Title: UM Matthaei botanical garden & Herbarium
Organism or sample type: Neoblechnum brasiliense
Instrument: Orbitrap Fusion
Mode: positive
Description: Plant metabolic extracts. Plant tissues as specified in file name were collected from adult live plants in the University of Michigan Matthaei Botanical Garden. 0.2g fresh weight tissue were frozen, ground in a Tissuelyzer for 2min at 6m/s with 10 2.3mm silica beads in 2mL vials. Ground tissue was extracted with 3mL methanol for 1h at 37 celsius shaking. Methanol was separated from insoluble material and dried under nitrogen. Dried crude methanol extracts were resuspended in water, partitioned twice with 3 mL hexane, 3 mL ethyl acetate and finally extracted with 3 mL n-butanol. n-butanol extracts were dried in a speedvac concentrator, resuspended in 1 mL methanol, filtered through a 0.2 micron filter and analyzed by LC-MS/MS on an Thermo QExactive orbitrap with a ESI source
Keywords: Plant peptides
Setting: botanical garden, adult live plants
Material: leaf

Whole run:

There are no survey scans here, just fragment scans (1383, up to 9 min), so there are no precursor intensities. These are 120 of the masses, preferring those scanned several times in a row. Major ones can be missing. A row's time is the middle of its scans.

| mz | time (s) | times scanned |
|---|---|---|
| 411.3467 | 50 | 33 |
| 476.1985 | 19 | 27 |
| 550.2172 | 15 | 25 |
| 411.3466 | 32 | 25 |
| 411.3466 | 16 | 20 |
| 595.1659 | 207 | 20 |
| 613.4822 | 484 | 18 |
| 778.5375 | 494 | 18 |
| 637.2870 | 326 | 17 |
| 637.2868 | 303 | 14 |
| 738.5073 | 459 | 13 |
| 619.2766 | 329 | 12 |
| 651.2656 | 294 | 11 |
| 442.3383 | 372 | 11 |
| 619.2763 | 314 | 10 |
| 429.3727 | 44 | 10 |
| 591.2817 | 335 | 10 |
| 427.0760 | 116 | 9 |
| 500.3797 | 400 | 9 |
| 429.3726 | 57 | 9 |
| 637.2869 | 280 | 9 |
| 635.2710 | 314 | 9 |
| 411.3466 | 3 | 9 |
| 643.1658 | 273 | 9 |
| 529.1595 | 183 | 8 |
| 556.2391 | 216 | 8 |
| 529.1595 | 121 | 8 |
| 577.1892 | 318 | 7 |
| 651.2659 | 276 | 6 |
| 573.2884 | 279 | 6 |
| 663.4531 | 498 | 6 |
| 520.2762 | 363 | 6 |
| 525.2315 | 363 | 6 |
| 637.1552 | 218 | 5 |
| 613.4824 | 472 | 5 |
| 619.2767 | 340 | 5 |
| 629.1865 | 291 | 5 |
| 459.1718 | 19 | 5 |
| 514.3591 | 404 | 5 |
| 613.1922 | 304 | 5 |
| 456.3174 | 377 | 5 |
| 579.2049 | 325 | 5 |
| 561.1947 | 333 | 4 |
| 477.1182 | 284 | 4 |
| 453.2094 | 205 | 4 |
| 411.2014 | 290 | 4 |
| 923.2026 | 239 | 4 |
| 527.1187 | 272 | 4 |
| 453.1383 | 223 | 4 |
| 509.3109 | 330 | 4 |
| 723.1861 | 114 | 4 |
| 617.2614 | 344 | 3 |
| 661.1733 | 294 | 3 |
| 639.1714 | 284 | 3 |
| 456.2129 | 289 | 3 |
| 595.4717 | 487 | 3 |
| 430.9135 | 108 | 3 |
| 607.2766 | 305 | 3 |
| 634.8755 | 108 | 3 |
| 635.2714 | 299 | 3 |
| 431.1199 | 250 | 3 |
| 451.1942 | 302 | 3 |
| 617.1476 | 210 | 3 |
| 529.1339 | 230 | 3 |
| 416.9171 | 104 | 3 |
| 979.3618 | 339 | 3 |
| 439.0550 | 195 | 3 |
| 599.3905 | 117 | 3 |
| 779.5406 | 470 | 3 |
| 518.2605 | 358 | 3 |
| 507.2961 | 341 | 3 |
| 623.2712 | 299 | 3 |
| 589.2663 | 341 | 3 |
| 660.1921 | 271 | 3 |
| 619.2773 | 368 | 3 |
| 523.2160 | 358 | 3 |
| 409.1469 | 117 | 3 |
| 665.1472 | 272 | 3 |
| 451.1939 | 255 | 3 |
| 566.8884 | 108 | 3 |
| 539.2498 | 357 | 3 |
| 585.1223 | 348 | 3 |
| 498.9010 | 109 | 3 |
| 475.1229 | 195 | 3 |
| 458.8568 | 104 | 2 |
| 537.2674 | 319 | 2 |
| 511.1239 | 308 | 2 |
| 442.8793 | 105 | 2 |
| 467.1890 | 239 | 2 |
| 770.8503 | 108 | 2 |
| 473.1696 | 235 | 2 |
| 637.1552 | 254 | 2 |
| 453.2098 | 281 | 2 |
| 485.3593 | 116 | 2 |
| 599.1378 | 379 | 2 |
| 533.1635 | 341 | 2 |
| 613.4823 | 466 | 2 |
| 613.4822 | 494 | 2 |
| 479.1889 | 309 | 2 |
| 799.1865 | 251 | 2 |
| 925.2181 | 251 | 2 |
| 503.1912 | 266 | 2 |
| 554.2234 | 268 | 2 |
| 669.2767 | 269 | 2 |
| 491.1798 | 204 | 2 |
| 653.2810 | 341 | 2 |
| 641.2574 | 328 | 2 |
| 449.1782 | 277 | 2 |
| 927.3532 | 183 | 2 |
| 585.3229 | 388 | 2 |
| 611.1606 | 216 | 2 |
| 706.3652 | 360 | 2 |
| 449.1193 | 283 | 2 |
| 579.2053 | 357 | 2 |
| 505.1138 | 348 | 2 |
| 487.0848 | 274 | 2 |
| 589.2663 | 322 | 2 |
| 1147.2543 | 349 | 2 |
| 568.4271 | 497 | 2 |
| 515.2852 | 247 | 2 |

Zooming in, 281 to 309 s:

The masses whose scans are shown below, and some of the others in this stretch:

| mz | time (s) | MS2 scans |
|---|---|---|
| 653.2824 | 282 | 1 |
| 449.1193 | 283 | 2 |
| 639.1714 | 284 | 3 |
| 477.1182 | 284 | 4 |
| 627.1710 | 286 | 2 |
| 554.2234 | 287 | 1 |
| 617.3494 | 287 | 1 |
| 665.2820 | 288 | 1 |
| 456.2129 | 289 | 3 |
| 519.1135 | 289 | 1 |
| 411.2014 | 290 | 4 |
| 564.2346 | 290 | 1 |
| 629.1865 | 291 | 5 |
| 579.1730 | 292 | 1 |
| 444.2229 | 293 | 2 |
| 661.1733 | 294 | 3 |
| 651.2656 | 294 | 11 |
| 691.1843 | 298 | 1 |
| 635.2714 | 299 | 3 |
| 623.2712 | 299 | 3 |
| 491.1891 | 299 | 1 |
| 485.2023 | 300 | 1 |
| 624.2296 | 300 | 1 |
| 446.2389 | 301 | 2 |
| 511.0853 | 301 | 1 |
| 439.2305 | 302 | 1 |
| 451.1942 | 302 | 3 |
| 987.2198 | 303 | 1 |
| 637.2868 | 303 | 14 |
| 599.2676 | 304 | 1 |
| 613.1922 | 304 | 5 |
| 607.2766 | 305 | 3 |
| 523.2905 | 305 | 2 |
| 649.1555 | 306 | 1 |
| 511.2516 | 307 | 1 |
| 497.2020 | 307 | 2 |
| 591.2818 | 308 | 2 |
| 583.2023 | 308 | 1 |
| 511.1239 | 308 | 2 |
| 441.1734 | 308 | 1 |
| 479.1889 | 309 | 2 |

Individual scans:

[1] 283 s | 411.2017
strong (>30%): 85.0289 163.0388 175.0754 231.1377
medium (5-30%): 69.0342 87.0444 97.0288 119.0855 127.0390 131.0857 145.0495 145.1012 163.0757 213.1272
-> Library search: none. Ranked ion formulas (unconfirmed): C21H31O8+, score 0.84. Top candidate: [M+H]+ of C21H30O8. Assuming C21H31O8+: fragments: 231.1377 C15H19O2+, 213.1272 C15H17O+, 175.0754 C11H11O2+, 163.0757 C10H11O2+, 163.0388 C9H7O3+, 145.1012 C11H13+, 145.0495 C6H9O4+, 131.0857 C10H11+, 127.0390 C6H7O3+, 119.0855 C9H11+, 97.0288 C5H5O2+, 87.0444 C4H7O2+, 85.0289 C4H5O2+, 69.0342 C4H5O+. Losses from the precursor: C6H12O6 to 231.1377.

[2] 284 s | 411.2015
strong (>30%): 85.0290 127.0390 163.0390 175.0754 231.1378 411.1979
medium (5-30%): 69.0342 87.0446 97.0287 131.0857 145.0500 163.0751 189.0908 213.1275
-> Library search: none. Ranked ion formulas (unconfirmed): C21H31O8+, score 0.84. Top candidate: [M+H]+ of C21H30O8. Assuming C21H31O8+: peaks explained: 231.1378 C15H19O2+, 213.1275 C15H17O+, 189.0908 C12H13O2+, 175.0754 C11H11O2+, 163.0751 C10H11O2+, 163.0390 C9H7O3+, 145.0500 C6H9O4+, 131.0857 C10H11+, 127.0390 C6H7O3+, 97.0287 C5H5O2+, 87.0446 C4H7O2+, 85.0290 C4H5O2+, 69.0342 C4H5O+. Losses from the precursor: C6H12O6 to 231.1378.

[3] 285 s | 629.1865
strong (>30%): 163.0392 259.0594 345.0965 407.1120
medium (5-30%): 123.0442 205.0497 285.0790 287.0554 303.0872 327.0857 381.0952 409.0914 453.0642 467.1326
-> Likely formula C31H32O14 ([M+H]+, ion C31H33O14+). Confidence 0.75.
Peak formulas, by exact mass: 123.0442: C7H7O2+; 163.0392: C9H7O3+; 205.0497: C11H9O4+; 259.0594: C14H11O5+; 287.0554: C15H11O6+; 303.0872: C16H15O6+; 327.0857: C18H15O6+; 345.0965: C18H17O7+; 381.0952: C21H17O7+; 407.1120: C23H19O7+; 409.0914: C22H17O8+; 453.0642: C19H17O13+; 467.1326: C25H23O9+

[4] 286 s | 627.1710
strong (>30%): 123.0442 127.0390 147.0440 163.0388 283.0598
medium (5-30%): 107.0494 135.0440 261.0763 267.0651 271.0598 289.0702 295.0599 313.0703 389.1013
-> Likely formula C31H30O14 ([M+H]+, ion C31H31O14+). Confidence 0.87.
Peak formulas, by exact mass: 107.0494: C7H7O+; 123.0442: C7H7O2+; 127.0390: C6H7O3+; 135.0440: C8H7O2+; 147.0440: C9H7O2+; 163.0388: C9H7O3+; 261.0763: C14H13O5+; 267.0651: C16H11O4+; 271.0598: C15H11O5+; 283.0598: C16H11O5+; 289.0702: C15H13O6+; 295.0599: C17H11O5+; 313.0703: C17H13O6+; 389.1013: C23H17O6+

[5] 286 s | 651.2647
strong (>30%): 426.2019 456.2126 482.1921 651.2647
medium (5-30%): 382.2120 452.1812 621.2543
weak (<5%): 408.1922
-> Likely formula C33H38N4O10 ([M+H]+, ion C33H39N4O10+). This scan alone may not settle the call. Confidence 0.81.
Peak formulas, by exact mass: 382.2120: C22H28N3O3+; 408.1922: C23H26N3O4+; 426.2019: C23H28N3O5+; 452.1812: C24H26N3O6+; 456.2126: C24H30N3O6+; 482.1921: C25H28N3O7+; 621.2543: C32H37N4O9+; 651.2647: C33H39N4O10+ precursor

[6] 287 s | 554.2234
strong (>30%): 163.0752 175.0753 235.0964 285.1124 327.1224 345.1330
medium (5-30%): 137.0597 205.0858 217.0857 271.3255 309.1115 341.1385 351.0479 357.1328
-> Likely formula C26H32O12 ([M+NH4]+, ion C26H36NO12+). Confidence 0.99.
Ranked candidates for C26H32O12 [M+NH4]+: 8% COc1cc(C2Oc3c(OC)cc(CCC(=O)O)cc3C2COC2OC(CO)C(O)C(O)C2O)ccc1O (in silico); 6% 1-Hydroxypinoresinol 1-O-glucoside, COc1cc(C2OCC3(OC4OC(CO)C(O)C(O)C4O)C(c4ccc(O)c(OC)c4)OCC23)ccc1O; 86% other
Peak formulas, by exact mass: 137.0597: C8H9O2+; 163.0752: C10H11O2+; 175.0753: C11H11O2+; 205.0858: C12H13O3+; 217.0857: C13H13O3+; 235.0964: C13H15O4+; 285.1124: C17H17O4+; 327.1224: C19H19O5+; 341.1385: C20H21O5+; 345.1330: C19H21O6+; 357.1328: C20H21O6+

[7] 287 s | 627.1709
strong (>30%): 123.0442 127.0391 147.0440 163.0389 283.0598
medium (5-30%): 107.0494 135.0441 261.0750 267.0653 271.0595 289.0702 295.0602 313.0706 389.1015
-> Likely formula C31H30O14 ([M+H]+, ion C31H31O14+). Confidence 0.87.
Peak formulas, by exact mass: 107.0494: C7H7O+; 123.0442: C7H7O2+; 127.0391: C6H7O3+; 135.0441: C8H7O2+; 147.0440: C9H7O2+; 163.0389: C9H7O3+; 261.0750: C14H13O5+; 267.0653: C16H11O4+; 271.0595: C15H11O5+; 283.0598: C16H11O5+; 289.0702: C15H13O6+; 295.0602: C17H11O5+; 313.0706: C17H13O6+; 389.1015: C23H17O6+

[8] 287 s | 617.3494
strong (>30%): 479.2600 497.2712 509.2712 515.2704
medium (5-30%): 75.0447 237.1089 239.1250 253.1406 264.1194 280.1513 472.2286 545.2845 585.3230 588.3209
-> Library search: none. No formula scored well. Losses from the precursor: CH4O to 585.3230. By mass alone: 75.0447 C3H7O2+.

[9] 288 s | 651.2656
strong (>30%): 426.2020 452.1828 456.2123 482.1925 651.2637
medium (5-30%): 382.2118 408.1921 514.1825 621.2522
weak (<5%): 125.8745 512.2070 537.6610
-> Likely formula C33H38N4O10 ([M+H]+, ion C33H39N4O10+). This scan alone may not settle the call. Confidence 0.82.
Peak formulas, by exact mass: 382.2118: C22H28N3O3+; 408.1921: C23H26N3O4+; 426.2020: C23H28N3O5+; 452.1828: C24H26N3O6+; 456.2123: C24H30N3O6+; 482.1925: C25H28N3O7+; 514.1825: C25H28N3O9+; 621.2522: C32H37N4O9+; 651.2637: C33H39N4O10+ precursor

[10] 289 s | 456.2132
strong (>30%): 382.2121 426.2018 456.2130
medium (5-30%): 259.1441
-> The ion is C24H30N3O6+. This scan alone may not settle the call. Confidence 0.93.
Peak formulas, by exact mass: 259.1441: C15H19N2O2+; 382.2121: C22H28N3O3+; 426.2018: C23H28N3O5+; 456.2130: C24H30N3O6+ precursor

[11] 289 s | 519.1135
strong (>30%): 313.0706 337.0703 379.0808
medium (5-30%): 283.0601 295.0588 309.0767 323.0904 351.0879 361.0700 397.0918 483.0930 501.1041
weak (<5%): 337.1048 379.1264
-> Likely formula C24H22O13 ([M+H]+, ion C24H23O13+). Confidence 0.98. Likely class: Flavonoids.
Ranked candidates for C24H22O13 [M+H]+: 11% O=C(O)CC(=O)OCC1OC(c2c(O)cc(O)c3c(=O)cc(-c4ccc(O)cc4)oc23)C(O)C(O)C1O; 9% O=C(O)CC(=O)OCC1OC(c2c(O)cc3oc(-c4ccc(O)cc4)cc(=O)c3c2O)C(O)C(O)C1O (in silico); 80% other
Peak formulas, by exact mass: 283.0601: C16H11O5+; 295.0588: C17H11O5+; 309.0767: C18H13O5+; 313.0706: C17H13O6+; 323.0904: C19H15O5+; 337.0703: C19H13O6+; 351.0879: C20H15O6+; 361.0700: C21H13O6+; 379.0808: C21H15O7+; 397.0918: C21H17O8+; 483.0930: C24H19O11+; 501.1041: C24H21O12+

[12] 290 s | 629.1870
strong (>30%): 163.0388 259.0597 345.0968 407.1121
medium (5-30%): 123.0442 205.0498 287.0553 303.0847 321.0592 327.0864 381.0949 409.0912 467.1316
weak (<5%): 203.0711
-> Likely formula C31H32O14 ([M+H]+, ion C31H33O14+). Confidence 0.75.
Peak formulas, by exact mass: 123.0442: C7H7O2+; 163.0388: C9H7O3+; 203.0711: C12H11O3+; 205.0498: C11H9O4+; 259.0597: C14H11O5+; 287.0553: C15H11O6+; 303.0847: C16H15O6+; 321.0592: C15H13O8+; 327.0864: C18H15O6+; 345.0968: C18H17O7+; 381.0949: C21H17O7+; 407.1121: C23H19O7+; 409.0912: C22H17O8+; 467.1316: C25H23O9+

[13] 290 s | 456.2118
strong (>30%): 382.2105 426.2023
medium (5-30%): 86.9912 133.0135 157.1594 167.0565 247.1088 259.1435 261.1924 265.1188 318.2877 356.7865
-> Tentative composition C24H30N3O6+. This scan alone may not settle the call. Confidence 0.87.
Peak formulas, by exact mass: 133.0135: C4H5O5+; 157.1594: C10H21O+; 247.1088: C13H15N2O3+; 259.1435: C15H19N2O2+; 265.1188: C13H17N2O4+; 426.2023: C23H28N3O5+

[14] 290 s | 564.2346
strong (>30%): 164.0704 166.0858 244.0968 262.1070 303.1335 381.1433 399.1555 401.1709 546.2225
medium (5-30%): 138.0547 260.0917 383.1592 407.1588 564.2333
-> Likely formula C30H33N3O8 ([M+H]+, ion C30H34N3O8+). Confidence 0.86.
Peak formulas, by exact mass: 138.0547: C7H8NO2+; 164.0704: C9H10NO2+; 166.0858: C9H12NO2+; 244.0968: C14H14NO3+; 260.0917: C14H14NO4+; 262.1070: C14H16NO4+; 303.1335: C16H19N2O4+; 381.1433: C21H21N2O5+; 383.1592: C21H23N2O5+; 399.1555: C21H23N2O6+; 401.1709: C21H25N2O6+; 407.1588: C23H23N2O5+; 546.2225: C30H32N3O7+; 564.2333: C30H34N3O8+ precursor

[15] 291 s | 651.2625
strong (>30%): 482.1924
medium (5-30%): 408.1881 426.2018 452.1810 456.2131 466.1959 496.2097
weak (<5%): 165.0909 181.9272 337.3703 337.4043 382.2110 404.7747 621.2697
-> Likely formula C33H38N4O10 ([M+H]+, ion C33H39N4O10+). This scan alone may not settle the call. Confidence 0.79.
Peak formulas, by exact mass: 382.2110: C22H28N3O3+; 408.1881: C17H30NO10+; 426.2018: C23H28N3O5+; 452.1810: C24H26N3O6+; 456.2131: C24H30N3O6+; 466.1959: C25H28N3O6+; 482.1924: C25H28N3O7+

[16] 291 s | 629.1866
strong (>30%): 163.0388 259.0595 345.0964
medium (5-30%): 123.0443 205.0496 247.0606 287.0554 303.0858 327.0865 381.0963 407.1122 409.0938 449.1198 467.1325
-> Likely formula C31H32O14 ([M+H]+, ion C31H33O14+). Confidence 0.75.
Peak formulas, by exact mass: 123.0443: C7H7O2+; 163.0388: C9H7O3+; 205.0496: C11H9O4+; 247.0606: C13H11O5+; 259.0595: C14H11O5+; 287.0554: C15H11O6+; 303.0858: C16H15O6+; 327.0865: C18H15O6+; 345.0964: C18H17O7+; 381.0963: C21H17O7+; 407.1122: C23H19O7+; 409.0938: C22H17O8+; 467.1325: C25H23O9+

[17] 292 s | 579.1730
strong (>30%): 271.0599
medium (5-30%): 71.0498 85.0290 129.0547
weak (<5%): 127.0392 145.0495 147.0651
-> The ion is C27H31O14+. Confidence 1.00.
Peak formulas, by exact mass: 71.0498: C4H7O+; 85.0290: C4H5O2+; 127.0392: C6H7O3+; 129.0547: C6H9O3+; 271.0599: C15H11O5+

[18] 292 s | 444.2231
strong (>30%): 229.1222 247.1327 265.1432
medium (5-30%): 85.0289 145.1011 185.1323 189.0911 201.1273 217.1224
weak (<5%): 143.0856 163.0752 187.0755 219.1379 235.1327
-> Likely formula C21H30O9 ([M+NH4]+, ion C21H34NO9+). Confidence 0.96. Likely class: Prenol lipids.
Peak formulas, by exact mass: 85.0289: C4H5O2+; 143.0856: C11H11+; 145.1011: C11H13+; 185.1323: C14H17+; 189.0911: C12H13O2+; 201.1273: C14H17O+; 217.1224: C14H17O2+; 229.1222: C15H17O2+; 235.1327: C14H19O3+; 247.1327: C15H19O3+; 265.1432: C15H21O4+

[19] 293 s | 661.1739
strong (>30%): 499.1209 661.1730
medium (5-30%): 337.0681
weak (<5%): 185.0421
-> The ion is C29H34NaO16+. Confidence 0.99.
Peak formulas, by exact mass: 337.0681: C17H14NaO6+; 499.1209: C23H24NaO11+; 661.1730: C29H34NaO16+ precursor

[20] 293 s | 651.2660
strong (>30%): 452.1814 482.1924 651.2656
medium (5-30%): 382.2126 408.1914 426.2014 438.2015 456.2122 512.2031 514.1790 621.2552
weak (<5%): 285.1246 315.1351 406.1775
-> Tentative composition C33H39N4O10+. This scan alone may not settle the call. Confidence 0.72.
Peak formulas, by exact mass: 315.1351: C17H19N2O4+; 382.2126: C22H28N3O3+; 408.1914: C23H26N3O4+; 426.2014: C23H28N3O5+; 438.2015: C24H28N3O5+; 452.1814: C24H26N3O6+; 456.2122: C24H30N3O6+; 482.1924: C25H28N3O7+; 512.2031: C26H30N3O8+; 621.2552: C32H37N4O9+; 651.2656: C33H39N4O10+ precursor

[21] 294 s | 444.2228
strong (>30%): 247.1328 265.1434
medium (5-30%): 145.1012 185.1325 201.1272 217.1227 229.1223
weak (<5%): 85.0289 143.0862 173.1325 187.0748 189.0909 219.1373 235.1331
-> Likely formula C21H30O9 ([M+NH4]+, ion C21H34NO9+). Confidence 0.95. Likely class: Prenol lipids.
Peak formulas, by exact mass: 85.0289: C4H5O2+; 145.1012: C11H13+; 185.1325: C14H17+; 189.0909: C12H13O2+; 201.1272: C14H17O+; 217.1227: C14H17O2+; 229.1223: C15H17O2+; 247.1328: C15H19O3+; 265.1434: C15H21O4+

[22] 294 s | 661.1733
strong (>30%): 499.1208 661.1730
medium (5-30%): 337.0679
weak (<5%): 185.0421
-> The ion is C29H34NaO16+. Confidence 0.99.
Peak formulas, by exact mass: 337.0679: C17H14NaO6+; 499.1208: C23H24NaO11+; 661.1730: C29H34NaO16+ precursor

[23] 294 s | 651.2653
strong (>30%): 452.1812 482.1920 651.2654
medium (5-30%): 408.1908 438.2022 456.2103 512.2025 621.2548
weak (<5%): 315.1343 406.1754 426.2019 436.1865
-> Tentative composition C33H39N4O10+. This scan alone may not settle the call. Confidence 0.72.
Peak formulas, by exact mass: 408.1908: C23H26N3O4+; 426.2019: C23H28N3O5+; 438.2022: C24H28N3O5+; 452.1812: C24H26N3O6+; 482.1920: C25H28N3O7+; 512.2025: C26H30N3O8+; 621.2548: C32H37N4O9+; 651.2654: C33H39N4O10+ precursor

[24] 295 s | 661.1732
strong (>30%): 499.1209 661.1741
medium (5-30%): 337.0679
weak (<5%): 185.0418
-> The ion is C29H34NaO16+. Confidence 0.99.
Peak formulas, by exact mass: 337.0679: C17H14NaO6+; 499.1209: C23H24NaO11+; 661.1741: C29H34NaO16+ precursor

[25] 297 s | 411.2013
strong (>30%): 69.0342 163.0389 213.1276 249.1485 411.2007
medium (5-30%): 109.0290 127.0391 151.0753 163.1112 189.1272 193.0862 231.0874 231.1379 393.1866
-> Likely formula C21H30O8 ([M+H]+, ion C21H31O8+). This scan alone may not settle the call. Confidence 0.71.
Peak formulas, by exact mass: 69.0342: C4H5O+; 109.0290: C6H5O2+; 127.0391: C6H7O3+; 151.0753: C9H11O2+; 163.0389: C9H7O3+; 163.1112: C11H15O+; 189.1272: C13H17O+; 193.0862: C11H13O3+; 213.1276: C15H17O+; 231.0874: C10H15O6+; 231.1379: C15H19O2+; 249.1485: C15H21O3+; 411.2007: C21H31O8+ precursor

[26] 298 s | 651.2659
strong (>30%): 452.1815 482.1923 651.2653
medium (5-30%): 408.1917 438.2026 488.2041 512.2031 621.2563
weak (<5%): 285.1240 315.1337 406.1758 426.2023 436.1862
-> Likely formula C33H38N4O10 ([M+H]+, ion C33H39N4O10+). This scan alone may not settle the call. Confidence 0.88.
Peak formulas, by exact mass: 408.1917: C23H26N3O4+; 426.2023: C23H28N3O5+; 438.2026: C24H28N3O5+; 452.1815: C24H26N3O6+; 482.1923: C25H28N3O7+; 512.2031: C26H30N3O8+; 621.2563: C32H37N4O9+; 651.2653: C33H39N4O10+ precursor

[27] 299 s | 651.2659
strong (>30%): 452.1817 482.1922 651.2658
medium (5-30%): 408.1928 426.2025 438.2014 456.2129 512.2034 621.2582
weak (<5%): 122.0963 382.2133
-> Likely formula C33H38N4O10 ([M+H]+, ion C33H39N4O10+). This scan alone may not settle the call. Confidence 0.87.
Peak formulas, by exact mass: 382.2133: C22H28N3O3+; 408.1928: C23H26N3O4+; 426.2025: C23H28N3O5+; 438.2014: C24H28N3O5+; 452.1817: C24H26N3O6+; 456.2129: C24H30N3O6+; 482.1922: C25H28N3O7+; 512.2034: C26H30N3O8+; 621.2582: C32H37N4O9+; 651.2658: C33H39N4O10+ precursor

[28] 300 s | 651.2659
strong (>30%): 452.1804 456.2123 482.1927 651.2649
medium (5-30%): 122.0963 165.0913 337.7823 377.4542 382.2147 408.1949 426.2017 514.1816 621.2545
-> Likely formula C33H38N4O10 ([M+H]+, ion C33H39N4O10+). This scan alone may not settle the call. Confidence 0.87.
Peak formulas, by exact mass: 122.0963: C8H12N+; 165.0913: C10H13O2+; 408.1949: C28H26NO2+; 426.2017: C23H28N3O5+; 452.1804: C24H26N3O6+; 456.2123: C24H30N3O6+; 482.1927: C25H28N3O7+; 514.1816: C25H28N3O9+; 621.2545: C32H37N4O9+; 651.2649: C33H39N4O10+ precursor

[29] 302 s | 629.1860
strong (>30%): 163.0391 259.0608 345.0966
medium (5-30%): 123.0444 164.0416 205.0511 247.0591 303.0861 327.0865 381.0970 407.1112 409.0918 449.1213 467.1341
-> Likely formula C31H32O14 ([M+H]+, ion C31H33O14+). Confidence 0.75.
Peak formulas, by exact mass: 123.0444: C7H7O2+; 163.0391: C9H7O3+; 247.0591: C13H11O5+; 259.0608: C14H11O5+; 303.0861: C16H15O6+; 327.0865: C18H15O6+; 345.0966: C18H17O7+; 381.0970: C21H17O7+; 407.1112: C23H19O7+; 409.0918: C22H17O8+; 449.1213: C25H21O8+; 467.1341: C25H23O9+

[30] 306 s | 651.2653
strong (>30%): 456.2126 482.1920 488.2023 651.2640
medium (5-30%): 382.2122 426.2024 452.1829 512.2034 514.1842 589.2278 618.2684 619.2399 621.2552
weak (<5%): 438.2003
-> The ion is C32H43O14+. This scan alone may not settle the call. Confidence 0.93.
Peak formulas, by exact mass: 426.2024: C25H30O6+•; 452.1829: C26H28O7+•; 456.2126: C26H32O7+•; 482.1920: C27H30O8+•; 488.2023: C26H32O9+•; 512.2034: C28H32O9+•; 514.1842: C27H30O10+•; 589.2278: C30H37O12+; 619.2399: C31H39O13+; 621.2552: C31H41O13+; 651.2640: C32H43O14+ precursor

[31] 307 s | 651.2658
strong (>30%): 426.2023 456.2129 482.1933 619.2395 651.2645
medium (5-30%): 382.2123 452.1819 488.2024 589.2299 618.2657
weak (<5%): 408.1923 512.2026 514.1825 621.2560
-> The ion is C32H43O14+. This scan alone may not settle the call. Confidence 0.94.
Peak formulas, by exact mass: 382.2123: C24H30O4+•; 426.2023: C25H30O6+•; 452.1819: C26H28O7+•; 456.2129: C26H32O7+•; 482.1933: C27H30O8+•; 488.2024: C26H32O9+•; 589.2299: C30H37O12+; 619.2395: C31H39O13+; 651.2645: C32H43O14+ precursor

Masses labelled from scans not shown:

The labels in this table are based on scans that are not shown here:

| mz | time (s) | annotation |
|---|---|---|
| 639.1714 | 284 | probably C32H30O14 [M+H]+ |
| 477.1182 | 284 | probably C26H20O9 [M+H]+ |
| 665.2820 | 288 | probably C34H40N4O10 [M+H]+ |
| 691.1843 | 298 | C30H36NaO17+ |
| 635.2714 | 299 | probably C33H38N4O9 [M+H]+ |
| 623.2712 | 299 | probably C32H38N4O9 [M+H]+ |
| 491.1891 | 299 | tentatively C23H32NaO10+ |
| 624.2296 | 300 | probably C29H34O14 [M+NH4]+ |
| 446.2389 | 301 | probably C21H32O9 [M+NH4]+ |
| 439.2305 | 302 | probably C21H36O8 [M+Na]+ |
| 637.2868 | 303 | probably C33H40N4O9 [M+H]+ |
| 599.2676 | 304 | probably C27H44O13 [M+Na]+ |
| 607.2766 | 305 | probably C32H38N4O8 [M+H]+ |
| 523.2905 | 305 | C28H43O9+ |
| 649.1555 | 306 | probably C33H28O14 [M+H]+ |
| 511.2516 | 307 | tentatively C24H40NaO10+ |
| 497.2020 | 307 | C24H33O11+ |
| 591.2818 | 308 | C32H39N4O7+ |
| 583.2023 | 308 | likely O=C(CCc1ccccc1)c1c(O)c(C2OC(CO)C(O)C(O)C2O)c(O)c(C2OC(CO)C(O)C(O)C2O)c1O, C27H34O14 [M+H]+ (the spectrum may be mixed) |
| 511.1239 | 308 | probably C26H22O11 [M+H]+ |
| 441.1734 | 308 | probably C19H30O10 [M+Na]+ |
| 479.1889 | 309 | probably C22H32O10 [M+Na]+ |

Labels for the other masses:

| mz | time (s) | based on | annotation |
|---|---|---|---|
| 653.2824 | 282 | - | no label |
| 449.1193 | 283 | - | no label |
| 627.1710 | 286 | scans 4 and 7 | probably C31H30O14 [M+H]+ |
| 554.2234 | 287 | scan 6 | probably C26H32O12 [M+NH4]+ |
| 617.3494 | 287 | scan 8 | no label |
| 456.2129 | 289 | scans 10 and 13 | probably C24H30N3O6+ |
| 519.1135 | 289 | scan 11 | probably C24H22O13 [M+H]+ |
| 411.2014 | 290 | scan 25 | probably C21H30O8 [M+H]+ |
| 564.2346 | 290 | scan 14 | probably C30H33N3O8 [M+H]+ |
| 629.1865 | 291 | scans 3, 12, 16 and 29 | probably C31H32O14 [M+H]+ |
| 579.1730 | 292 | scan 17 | C27H31O14+ |
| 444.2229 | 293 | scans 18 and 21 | probably C21H30O9 [M+NH4]+ |
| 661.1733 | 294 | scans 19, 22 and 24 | C29H34NaO16+ |
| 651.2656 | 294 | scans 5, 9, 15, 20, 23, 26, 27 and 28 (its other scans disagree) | probably C33H38N4O10 [M+H]+ |
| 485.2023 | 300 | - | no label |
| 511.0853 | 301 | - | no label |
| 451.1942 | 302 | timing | probably [M+Na]+ of the molecule that gives 446.2389 (C21H32O9) |
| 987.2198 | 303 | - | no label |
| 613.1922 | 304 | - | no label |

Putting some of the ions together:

- At 301 s, 2 masses probably come from one molecule, C21H32O9: 446.2389 [M+NH4]+ and 451.1942 [M+Na]+.